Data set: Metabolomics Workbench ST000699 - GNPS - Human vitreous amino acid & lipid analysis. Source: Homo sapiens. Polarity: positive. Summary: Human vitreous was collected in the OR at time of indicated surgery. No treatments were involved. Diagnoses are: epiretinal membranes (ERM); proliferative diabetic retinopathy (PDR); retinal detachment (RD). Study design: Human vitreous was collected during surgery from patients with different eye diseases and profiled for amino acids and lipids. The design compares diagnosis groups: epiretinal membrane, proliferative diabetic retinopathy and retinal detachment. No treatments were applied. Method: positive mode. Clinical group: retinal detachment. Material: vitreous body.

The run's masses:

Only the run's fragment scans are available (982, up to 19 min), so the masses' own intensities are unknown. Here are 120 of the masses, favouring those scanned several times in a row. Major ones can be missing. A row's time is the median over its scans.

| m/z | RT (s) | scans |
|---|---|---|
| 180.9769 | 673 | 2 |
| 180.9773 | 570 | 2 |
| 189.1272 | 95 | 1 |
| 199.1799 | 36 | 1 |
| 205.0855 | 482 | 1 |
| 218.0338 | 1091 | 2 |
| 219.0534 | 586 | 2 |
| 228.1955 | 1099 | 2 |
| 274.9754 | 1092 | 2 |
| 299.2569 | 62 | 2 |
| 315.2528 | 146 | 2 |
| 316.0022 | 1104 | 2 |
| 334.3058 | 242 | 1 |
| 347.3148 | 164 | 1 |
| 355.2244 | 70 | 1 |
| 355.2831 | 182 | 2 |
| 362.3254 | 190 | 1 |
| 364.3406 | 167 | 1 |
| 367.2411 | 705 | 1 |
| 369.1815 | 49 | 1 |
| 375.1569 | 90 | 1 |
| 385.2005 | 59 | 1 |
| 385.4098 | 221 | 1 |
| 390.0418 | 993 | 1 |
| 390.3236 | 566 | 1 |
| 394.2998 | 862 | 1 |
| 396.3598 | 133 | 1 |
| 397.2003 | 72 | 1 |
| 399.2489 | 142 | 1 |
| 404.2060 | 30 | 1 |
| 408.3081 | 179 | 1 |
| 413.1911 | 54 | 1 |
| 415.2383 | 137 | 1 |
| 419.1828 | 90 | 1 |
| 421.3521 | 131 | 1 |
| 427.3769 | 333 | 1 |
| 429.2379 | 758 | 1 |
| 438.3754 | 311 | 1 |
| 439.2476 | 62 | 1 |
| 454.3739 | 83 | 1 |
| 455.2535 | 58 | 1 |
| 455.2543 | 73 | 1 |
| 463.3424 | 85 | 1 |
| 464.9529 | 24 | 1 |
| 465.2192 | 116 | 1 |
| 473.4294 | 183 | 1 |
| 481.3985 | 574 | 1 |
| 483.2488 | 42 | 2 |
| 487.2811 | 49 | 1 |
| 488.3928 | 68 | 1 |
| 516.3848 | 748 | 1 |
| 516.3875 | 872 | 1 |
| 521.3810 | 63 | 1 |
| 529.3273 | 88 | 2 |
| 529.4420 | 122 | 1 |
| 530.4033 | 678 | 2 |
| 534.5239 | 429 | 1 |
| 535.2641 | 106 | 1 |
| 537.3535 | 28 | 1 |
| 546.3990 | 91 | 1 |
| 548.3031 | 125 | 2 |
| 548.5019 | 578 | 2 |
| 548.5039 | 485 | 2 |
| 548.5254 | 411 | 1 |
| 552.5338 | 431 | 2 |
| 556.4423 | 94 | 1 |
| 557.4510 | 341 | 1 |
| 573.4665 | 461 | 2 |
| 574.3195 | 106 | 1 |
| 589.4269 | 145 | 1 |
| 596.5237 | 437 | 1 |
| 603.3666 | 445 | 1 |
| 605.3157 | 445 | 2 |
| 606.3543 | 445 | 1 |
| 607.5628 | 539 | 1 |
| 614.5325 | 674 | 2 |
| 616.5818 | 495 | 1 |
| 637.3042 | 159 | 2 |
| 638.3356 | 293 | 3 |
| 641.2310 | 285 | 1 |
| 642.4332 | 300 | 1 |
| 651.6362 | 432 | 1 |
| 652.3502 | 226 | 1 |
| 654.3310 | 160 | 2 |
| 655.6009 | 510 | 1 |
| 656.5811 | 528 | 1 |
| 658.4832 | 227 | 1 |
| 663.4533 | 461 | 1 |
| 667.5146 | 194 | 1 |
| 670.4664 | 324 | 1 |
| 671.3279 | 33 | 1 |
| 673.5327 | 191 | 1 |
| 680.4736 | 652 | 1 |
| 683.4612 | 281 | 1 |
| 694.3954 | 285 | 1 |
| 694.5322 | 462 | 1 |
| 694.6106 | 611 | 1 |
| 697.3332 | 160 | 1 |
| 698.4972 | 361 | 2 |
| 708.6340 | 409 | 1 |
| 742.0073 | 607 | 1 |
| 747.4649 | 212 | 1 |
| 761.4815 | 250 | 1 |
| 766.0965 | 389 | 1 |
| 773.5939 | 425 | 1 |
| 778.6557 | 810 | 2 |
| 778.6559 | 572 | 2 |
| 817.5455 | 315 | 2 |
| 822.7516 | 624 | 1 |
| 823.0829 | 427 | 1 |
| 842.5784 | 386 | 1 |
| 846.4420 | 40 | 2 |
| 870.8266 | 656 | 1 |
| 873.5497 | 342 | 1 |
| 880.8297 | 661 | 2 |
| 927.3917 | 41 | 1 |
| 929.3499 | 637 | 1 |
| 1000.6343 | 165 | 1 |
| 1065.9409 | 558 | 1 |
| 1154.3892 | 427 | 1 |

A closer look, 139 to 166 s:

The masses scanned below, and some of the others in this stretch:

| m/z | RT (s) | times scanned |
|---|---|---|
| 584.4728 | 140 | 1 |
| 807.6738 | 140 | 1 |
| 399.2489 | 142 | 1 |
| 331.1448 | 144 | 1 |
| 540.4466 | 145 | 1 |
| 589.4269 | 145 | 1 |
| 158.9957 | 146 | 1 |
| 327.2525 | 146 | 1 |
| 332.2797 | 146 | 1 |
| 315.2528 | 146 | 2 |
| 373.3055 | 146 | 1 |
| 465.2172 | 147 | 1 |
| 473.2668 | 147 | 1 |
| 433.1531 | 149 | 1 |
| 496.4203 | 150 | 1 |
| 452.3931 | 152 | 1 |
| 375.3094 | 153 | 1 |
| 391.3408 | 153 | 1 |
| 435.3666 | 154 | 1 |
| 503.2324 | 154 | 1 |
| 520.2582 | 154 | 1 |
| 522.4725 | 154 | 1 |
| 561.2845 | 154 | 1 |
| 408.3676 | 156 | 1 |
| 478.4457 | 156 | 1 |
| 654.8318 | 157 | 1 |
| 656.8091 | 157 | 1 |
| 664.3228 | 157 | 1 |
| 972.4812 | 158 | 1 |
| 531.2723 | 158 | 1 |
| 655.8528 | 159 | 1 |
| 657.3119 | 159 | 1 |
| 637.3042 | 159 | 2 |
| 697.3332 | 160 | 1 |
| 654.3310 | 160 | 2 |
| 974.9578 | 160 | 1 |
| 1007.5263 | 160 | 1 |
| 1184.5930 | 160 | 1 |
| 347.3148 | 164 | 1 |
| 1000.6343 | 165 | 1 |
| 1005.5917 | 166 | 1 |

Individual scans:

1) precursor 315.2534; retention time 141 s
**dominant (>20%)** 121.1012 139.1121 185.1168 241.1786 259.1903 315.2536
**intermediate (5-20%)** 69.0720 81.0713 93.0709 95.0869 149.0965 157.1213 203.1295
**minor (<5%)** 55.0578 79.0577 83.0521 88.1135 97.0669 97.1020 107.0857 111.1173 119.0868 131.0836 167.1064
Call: Level 2: Dibutyl sebacate | C18H34O4 | [M+H]+ | O=C(CCCCCCCCC(=O)OCCCC)OCCCC. Class: Lipids and lipid-like molecules / Fatty Acyls.
Annotated peaks:
- 93.0709 C7H9+
- 97.1020 C7H13+
- 107.0857 C8H11+
- 111.1173 C8H15+
- 121.1012 C9H13+
- 139.1121 C9H15O+
- 149.0965 C10H13O+
- 167.1064 C10H15O2+
- 185.1168 C10H17O3+
- 241.1786 C14H25O3+
- 315.2536 C18H35O4+ (precursor)

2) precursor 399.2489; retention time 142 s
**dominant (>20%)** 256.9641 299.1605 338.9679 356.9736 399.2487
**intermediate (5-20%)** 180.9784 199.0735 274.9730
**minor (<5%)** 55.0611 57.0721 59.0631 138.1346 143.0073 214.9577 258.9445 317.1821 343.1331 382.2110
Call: Ion formula probably C18H40O7P+. A better scan would help confirm this.

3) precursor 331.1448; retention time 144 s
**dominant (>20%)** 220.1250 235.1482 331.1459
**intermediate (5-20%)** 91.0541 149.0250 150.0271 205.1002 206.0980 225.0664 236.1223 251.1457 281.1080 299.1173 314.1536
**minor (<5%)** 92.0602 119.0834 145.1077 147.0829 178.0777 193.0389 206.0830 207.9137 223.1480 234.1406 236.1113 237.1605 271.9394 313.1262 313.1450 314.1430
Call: Formula candidates: C18H20FN2O3+ 0.36. Fragments with one fitting formula: 91.0541 C7H7+.

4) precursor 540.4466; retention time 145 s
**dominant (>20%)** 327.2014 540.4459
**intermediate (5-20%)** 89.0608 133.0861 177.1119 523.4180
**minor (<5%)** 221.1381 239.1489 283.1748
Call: Ion C28H62NO8+, likely [M+NH4]+ of C28H58O8; structure open. Estimated probability 0.87.
Ranked candidates for C28H58O8 [M+NH4]+:
- CCCCCCCCCCCCCCOCCOCCOCCOCCOCCOCCOCCO 26%
- CCCCCCCCCCCCC(C)OCCOCCOCCOCCOCCOCCOCCO (in silico) 6%
- something else 68%
Annotated peaks:
- 283.1748 C12H27O7+
- 327.2014 C14H31O8+
- 523.4180 C28H59O8+
- 540.4459 C28H62NO8+ (precursor)

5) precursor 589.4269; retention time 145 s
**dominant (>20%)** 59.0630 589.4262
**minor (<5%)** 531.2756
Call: The ion is C30H62NaO9+. This ion alone may not settle the call.

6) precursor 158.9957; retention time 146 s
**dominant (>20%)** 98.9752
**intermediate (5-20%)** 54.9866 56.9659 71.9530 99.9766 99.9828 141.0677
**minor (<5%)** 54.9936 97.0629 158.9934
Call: Likely inorganic or metal-containing ion. Estimated probability 0.80.

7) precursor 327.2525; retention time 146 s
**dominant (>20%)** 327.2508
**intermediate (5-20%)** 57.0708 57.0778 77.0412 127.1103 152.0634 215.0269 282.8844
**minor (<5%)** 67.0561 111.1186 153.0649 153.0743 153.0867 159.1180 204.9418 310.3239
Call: Fragments with one fitting formula: 57.0708 C4H9+.

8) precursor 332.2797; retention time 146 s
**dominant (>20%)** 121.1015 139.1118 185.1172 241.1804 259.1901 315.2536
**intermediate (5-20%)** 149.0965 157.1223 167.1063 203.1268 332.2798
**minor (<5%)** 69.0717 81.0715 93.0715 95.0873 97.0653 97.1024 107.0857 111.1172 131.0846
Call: Elutes with scan 1, and the two masses fit one molecule, C18H34O4, as [M+H]+ there and [M+NH4]+ here. Likely Dibutyl sebacate, CCCCOC(=O)CCCCCCCCC(=O)OCCCC (C18H34O4, [M+NH4]+). Estimated probability 0.72. Class: Fatty Acyls.
Ranked candidates for C18H34O4 [M+NH4]+:
- Dibutyl sebacate, CCCCOC(=O)CCCCCCCCC(=O)OCCCC 72%
- 10-octoxy-10-oxodecanoic acid, CCCCCCCCOC(=O)CCCCCCCCC(=O)O 3%
- CC(C)COC(=O)CC(C)CCC(C)CC(=O)OCC(C)C (in silico) 3%
- something else 22%
Annotated peaks:
- 121.1015 C9H13+
- 139.1118 C9H15O+
- 149.0965 C10H13O+
- 157.1223 C9H17O2+
- 167.1063 C10H15O2+
- 203.1268 C10H19O4+
- 259.1901 C14H27O4+
- 315.2536 C18H35O4+
- 332.2798 C18H38NO4+ (precursor)

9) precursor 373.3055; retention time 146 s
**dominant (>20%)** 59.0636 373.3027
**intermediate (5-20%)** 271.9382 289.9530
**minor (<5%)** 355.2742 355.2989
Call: The ion is C20H41N2O4+. This ion alone may not settle the call. Some main peaks are unassigned, so the spectrum may be mixed.

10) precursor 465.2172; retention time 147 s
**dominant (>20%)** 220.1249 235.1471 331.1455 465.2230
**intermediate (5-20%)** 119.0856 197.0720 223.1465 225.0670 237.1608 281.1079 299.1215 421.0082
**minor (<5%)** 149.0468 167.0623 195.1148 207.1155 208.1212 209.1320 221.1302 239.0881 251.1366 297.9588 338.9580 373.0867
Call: Formula candidates: C28H34O4P+ 0.46. Fragments with one fitting formula: 119.0856 C9H11+.

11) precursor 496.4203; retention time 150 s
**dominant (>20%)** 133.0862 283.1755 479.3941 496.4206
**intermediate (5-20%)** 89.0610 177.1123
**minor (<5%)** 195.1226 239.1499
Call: Ion C26H58NO7+, likely [M+NH4]+ of C26H54O7; structure open. Estimated probability 0.99. Class: Organooxygen compounds.
Annotated peaks:
- 283.1755 C12H27O7+
- 479.3941 C26H55O7+
- 496.4206 C26H58NO7+ (precursor)

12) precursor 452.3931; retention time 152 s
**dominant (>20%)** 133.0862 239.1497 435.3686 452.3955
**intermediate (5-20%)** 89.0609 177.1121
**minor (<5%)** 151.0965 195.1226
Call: Ion C24H54NO6+, likely [M+NH4]+ of C24H50O6; structure open. Estimated probability 0.98. Class: Organooxygen compounds.
Ranked candidates for C24H50O6 [M+NH4]+:
- CCCCCCCCCCCCCCOCCOCCOCCOCCOCCO 43%
- CCCCCCCCCCCCC(C)OCCOCCOCCOCCOCCO (in silico) 5%
- something else 52%
Annotated peaks:
- 239.1497 C10H23O6+
- 435.3686 C24H51O6+
- 452.3955 C24H54NO6+ (precursor)

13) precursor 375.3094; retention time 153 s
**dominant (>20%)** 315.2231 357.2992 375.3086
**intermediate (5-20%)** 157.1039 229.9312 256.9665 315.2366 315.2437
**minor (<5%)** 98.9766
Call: Ion C21H43O5+, likely [M+H]+ of C21H42O5; structure open. Estimated probability 0.94.
Annotated peaks:
- 357.2992 C21H41O4+
- 375.3086 C21H43O5+ (precursor)

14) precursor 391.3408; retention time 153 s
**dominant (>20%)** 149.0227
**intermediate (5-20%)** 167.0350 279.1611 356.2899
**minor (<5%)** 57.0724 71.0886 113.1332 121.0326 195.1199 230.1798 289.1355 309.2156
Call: Ion formula probably C22H47O5+. This ion alone may not settle the call.

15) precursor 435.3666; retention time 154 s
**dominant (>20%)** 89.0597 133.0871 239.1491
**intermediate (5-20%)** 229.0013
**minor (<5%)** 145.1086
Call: Comes out with scan 12, and the two masses fit one molecule, C24H50O6, as [M+NH4]+ there and [M+H]+ here. Tentatively CCCCCCCCCCCCCCOCCOCCOCCOCCOCCO or a related isomer (C24H50O6, [M+H]+). Estimated probability 0.70.
Annotated peaks:
- 239.1491 C10H23O6+

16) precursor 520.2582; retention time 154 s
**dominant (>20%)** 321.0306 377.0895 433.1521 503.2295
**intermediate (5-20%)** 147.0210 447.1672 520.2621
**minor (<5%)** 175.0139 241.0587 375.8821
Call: Formula candidates: C24H44NO7P2+ 0.24.

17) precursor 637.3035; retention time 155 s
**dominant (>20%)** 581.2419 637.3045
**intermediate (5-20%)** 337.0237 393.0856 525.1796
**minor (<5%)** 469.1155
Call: Ion formula probably C33H51O8P2+. This ion alone may not settle the call. Estimated probability 0.76.
Annotated peaks:
- 337.0237 C11H15O8P2+
- 393.0856 C15H23O8P2+
- 469.1155 C21H27O8P2+
- 525.1796 C25H35O8P2+
- 581.2419 C29H43O8P2+
- 637.3045 C33H51O8P2+ (precursor)

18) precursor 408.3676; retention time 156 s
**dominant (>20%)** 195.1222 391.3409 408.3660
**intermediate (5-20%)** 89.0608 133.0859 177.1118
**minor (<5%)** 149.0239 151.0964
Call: Tentatively 2-[2-[2-(2-tetradecoxyethoxy)ethoxy]ethoxy]ethanol, CCCCCCCCCCCCCCOCCOCCOCCOCCO or a related isomer (C22H46O5, [M+NH4]+). Estimated probability 0.51. Class: Organooxygen compounds.
Annotated peaks:
- 195.1222 C8H19O5+
- 391.3409 C22H47O5+
- 408.3660 C22H50NO5+ (precursor)

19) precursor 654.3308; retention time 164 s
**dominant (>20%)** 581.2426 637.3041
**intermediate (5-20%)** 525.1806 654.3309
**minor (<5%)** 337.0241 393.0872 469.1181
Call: [M+NH4]+ of C33H50O8P2; best candidate, uncertain: CC(C)(C)c1ccc(OP2(=O)OCC3(CO2)COP(=O)(Oc2ccc(C(C)(C)C)cc2C(C)(C)C)OC3)c(C(C)(C)C)c1. Estimated probability 0.63.
Ranked candidates for C33H50O8P2 [M+NH4]+:
- CC(C)(C)c1ccc(OP2(=O)OCC3(CO2)COP(=O)(Oc2ccc(C(C)(C)C)cc2C(C)(C)C)OC3)c(C(C)(C)C)c1 63%
- something else 37%
Annotated peaks:
- 525.1806 C25H35O8P2+
- 581.2426 C29H43O8P2+
- 637.3041 C33H51O8P2+
- 654.3309 C33H54NO8P2+ (precursor)

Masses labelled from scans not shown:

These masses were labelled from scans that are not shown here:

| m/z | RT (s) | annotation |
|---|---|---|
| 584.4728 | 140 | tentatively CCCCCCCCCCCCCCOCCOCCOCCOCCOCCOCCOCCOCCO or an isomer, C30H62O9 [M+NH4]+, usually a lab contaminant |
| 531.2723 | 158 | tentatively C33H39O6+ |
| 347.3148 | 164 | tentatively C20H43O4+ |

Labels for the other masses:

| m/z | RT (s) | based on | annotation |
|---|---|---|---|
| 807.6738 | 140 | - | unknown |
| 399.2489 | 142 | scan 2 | tentatively C18H40O7P+ |
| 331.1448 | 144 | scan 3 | unknown |
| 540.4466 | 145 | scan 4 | probably C28H58O8 [M+NH4]+, in a PEG-type series, so probably a contaminant |
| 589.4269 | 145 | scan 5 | probably C30H62NaO9+ |
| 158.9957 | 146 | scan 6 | probably an inorganic or metal-containing ion |
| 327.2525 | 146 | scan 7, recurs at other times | unknown (perhaps background, or a peak's tail) |
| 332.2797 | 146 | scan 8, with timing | probably [M+NH4]+ of the molecule that gives 315.2528 (putatively Dibutyl sebacate), usually a lab contaminant |
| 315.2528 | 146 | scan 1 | putatively Dibutyl sebacate, C18H34O4 [M+H]+, usually a lab contaminant |
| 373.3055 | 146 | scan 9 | probably C20H41N2O4+ (the spectrum may be mixed) |
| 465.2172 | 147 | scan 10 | unknown |
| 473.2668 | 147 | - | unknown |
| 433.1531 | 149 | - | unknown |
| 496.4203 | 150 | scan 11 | probably C26H54O7 [M+NH4]+, in a PEG-type series, so probably a contaminant |
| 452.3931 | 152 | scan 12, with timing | probably [M+NH4]+ of the molecule that gives 435.3666 (tentatively CCCCCCCCCCCCCCOCCOCCOCCOCCOCCO or an isomer), usually a lab contaminant |
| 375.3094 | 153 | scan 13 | probably C21H42O5 [M+H]+ |
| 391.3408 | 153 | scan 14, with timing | probably [M+H]+ of the molecule that gives 408.3676 (C22H46O5), usually a lab contaminant |
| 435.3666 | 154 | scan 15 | tentatively CCCCCCCCCCCCCCOCCOCCOCCOCCOCCO or an isomer, C24H50O6 [M+H]+, usually a lab contaminant |
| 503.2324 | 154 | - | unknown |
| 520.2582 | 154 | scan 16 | unknown |
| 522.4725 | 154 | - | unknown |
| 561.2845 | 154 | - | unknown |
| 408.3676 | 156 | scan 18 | tentatively 2-[2-[2-(2-tetradecoxyethoxy)ethoxy]ethoxy]ethanol or an isomer, C22H46O5 [M+NH4]+, usually a lab contaminant |
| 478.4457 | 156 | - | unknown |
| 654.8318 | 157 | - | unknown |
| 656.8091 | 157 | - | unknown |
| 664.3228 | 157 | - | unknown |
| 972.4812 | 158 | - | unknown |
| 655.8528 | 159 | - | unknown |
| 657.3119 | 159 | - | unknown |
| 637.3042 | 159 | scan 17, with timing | probably [M+H]+ of the molecule that gives 654.3310 (C33H50O8P2), usually a lab contaminant |
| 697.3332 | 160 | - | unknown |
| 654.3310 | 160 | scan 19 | tentatively CC(C)(C)c1ccc(OP2(=O)OCC3(CO2)COP(=O)(Oc2ccc(C(C)(C)C)cc2C(C)(C)C)OC3)c(C(C)(C)C)c1, C33H50O8P2 [M+NH4]+, usually a lab contaminant |
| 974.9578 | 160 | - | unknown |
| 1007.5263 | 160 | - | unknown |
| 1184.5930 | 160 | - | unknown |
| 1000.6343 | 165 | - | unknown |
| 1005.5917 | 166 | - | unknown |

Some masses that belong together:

- At 146 s, 2 masses probably come from one molecule, putatively Dibutyl sebacate (C18H34O4), usually a lab contaminant: 315.2528 [M+H]+ and 332.2797 [M+NH4]+.
- At 154 s, 2 masses probably come from one molecule, tentatively CCCCCCCCCCCCCCOCCOCCOCCOCCOCCO or an isomer (C24H50O6), usually a lab contaminant: 435.3666 [M+H]+ and 452.3931 [M+NH4]+.
- At 156 s, 2 masses probably come from one molecule, tentatively 2-[2-[2-(2-tetradecoxyethoxy)ethoxy]ethoxy]ethanol or an isomer (C22H46O5), usually a lab contaminant: 408.3676 [M+NH4]+ and 391.3408 [M+H]+.
- At 160 s, 2 masses probably come from one molecule, tentatively CC(C)(C)c1ccc(OP2(=O)OCC3(CO2)COP(=O)(Oc2ccc(C(C)(C)C)cc2C(C)(C)C)OC3)c(C(C)(C)C)c1 (C33H50O8P2), usually a lab contaminant: 654.3310 [M+NH4]+ and 637.3042 [M+H]+.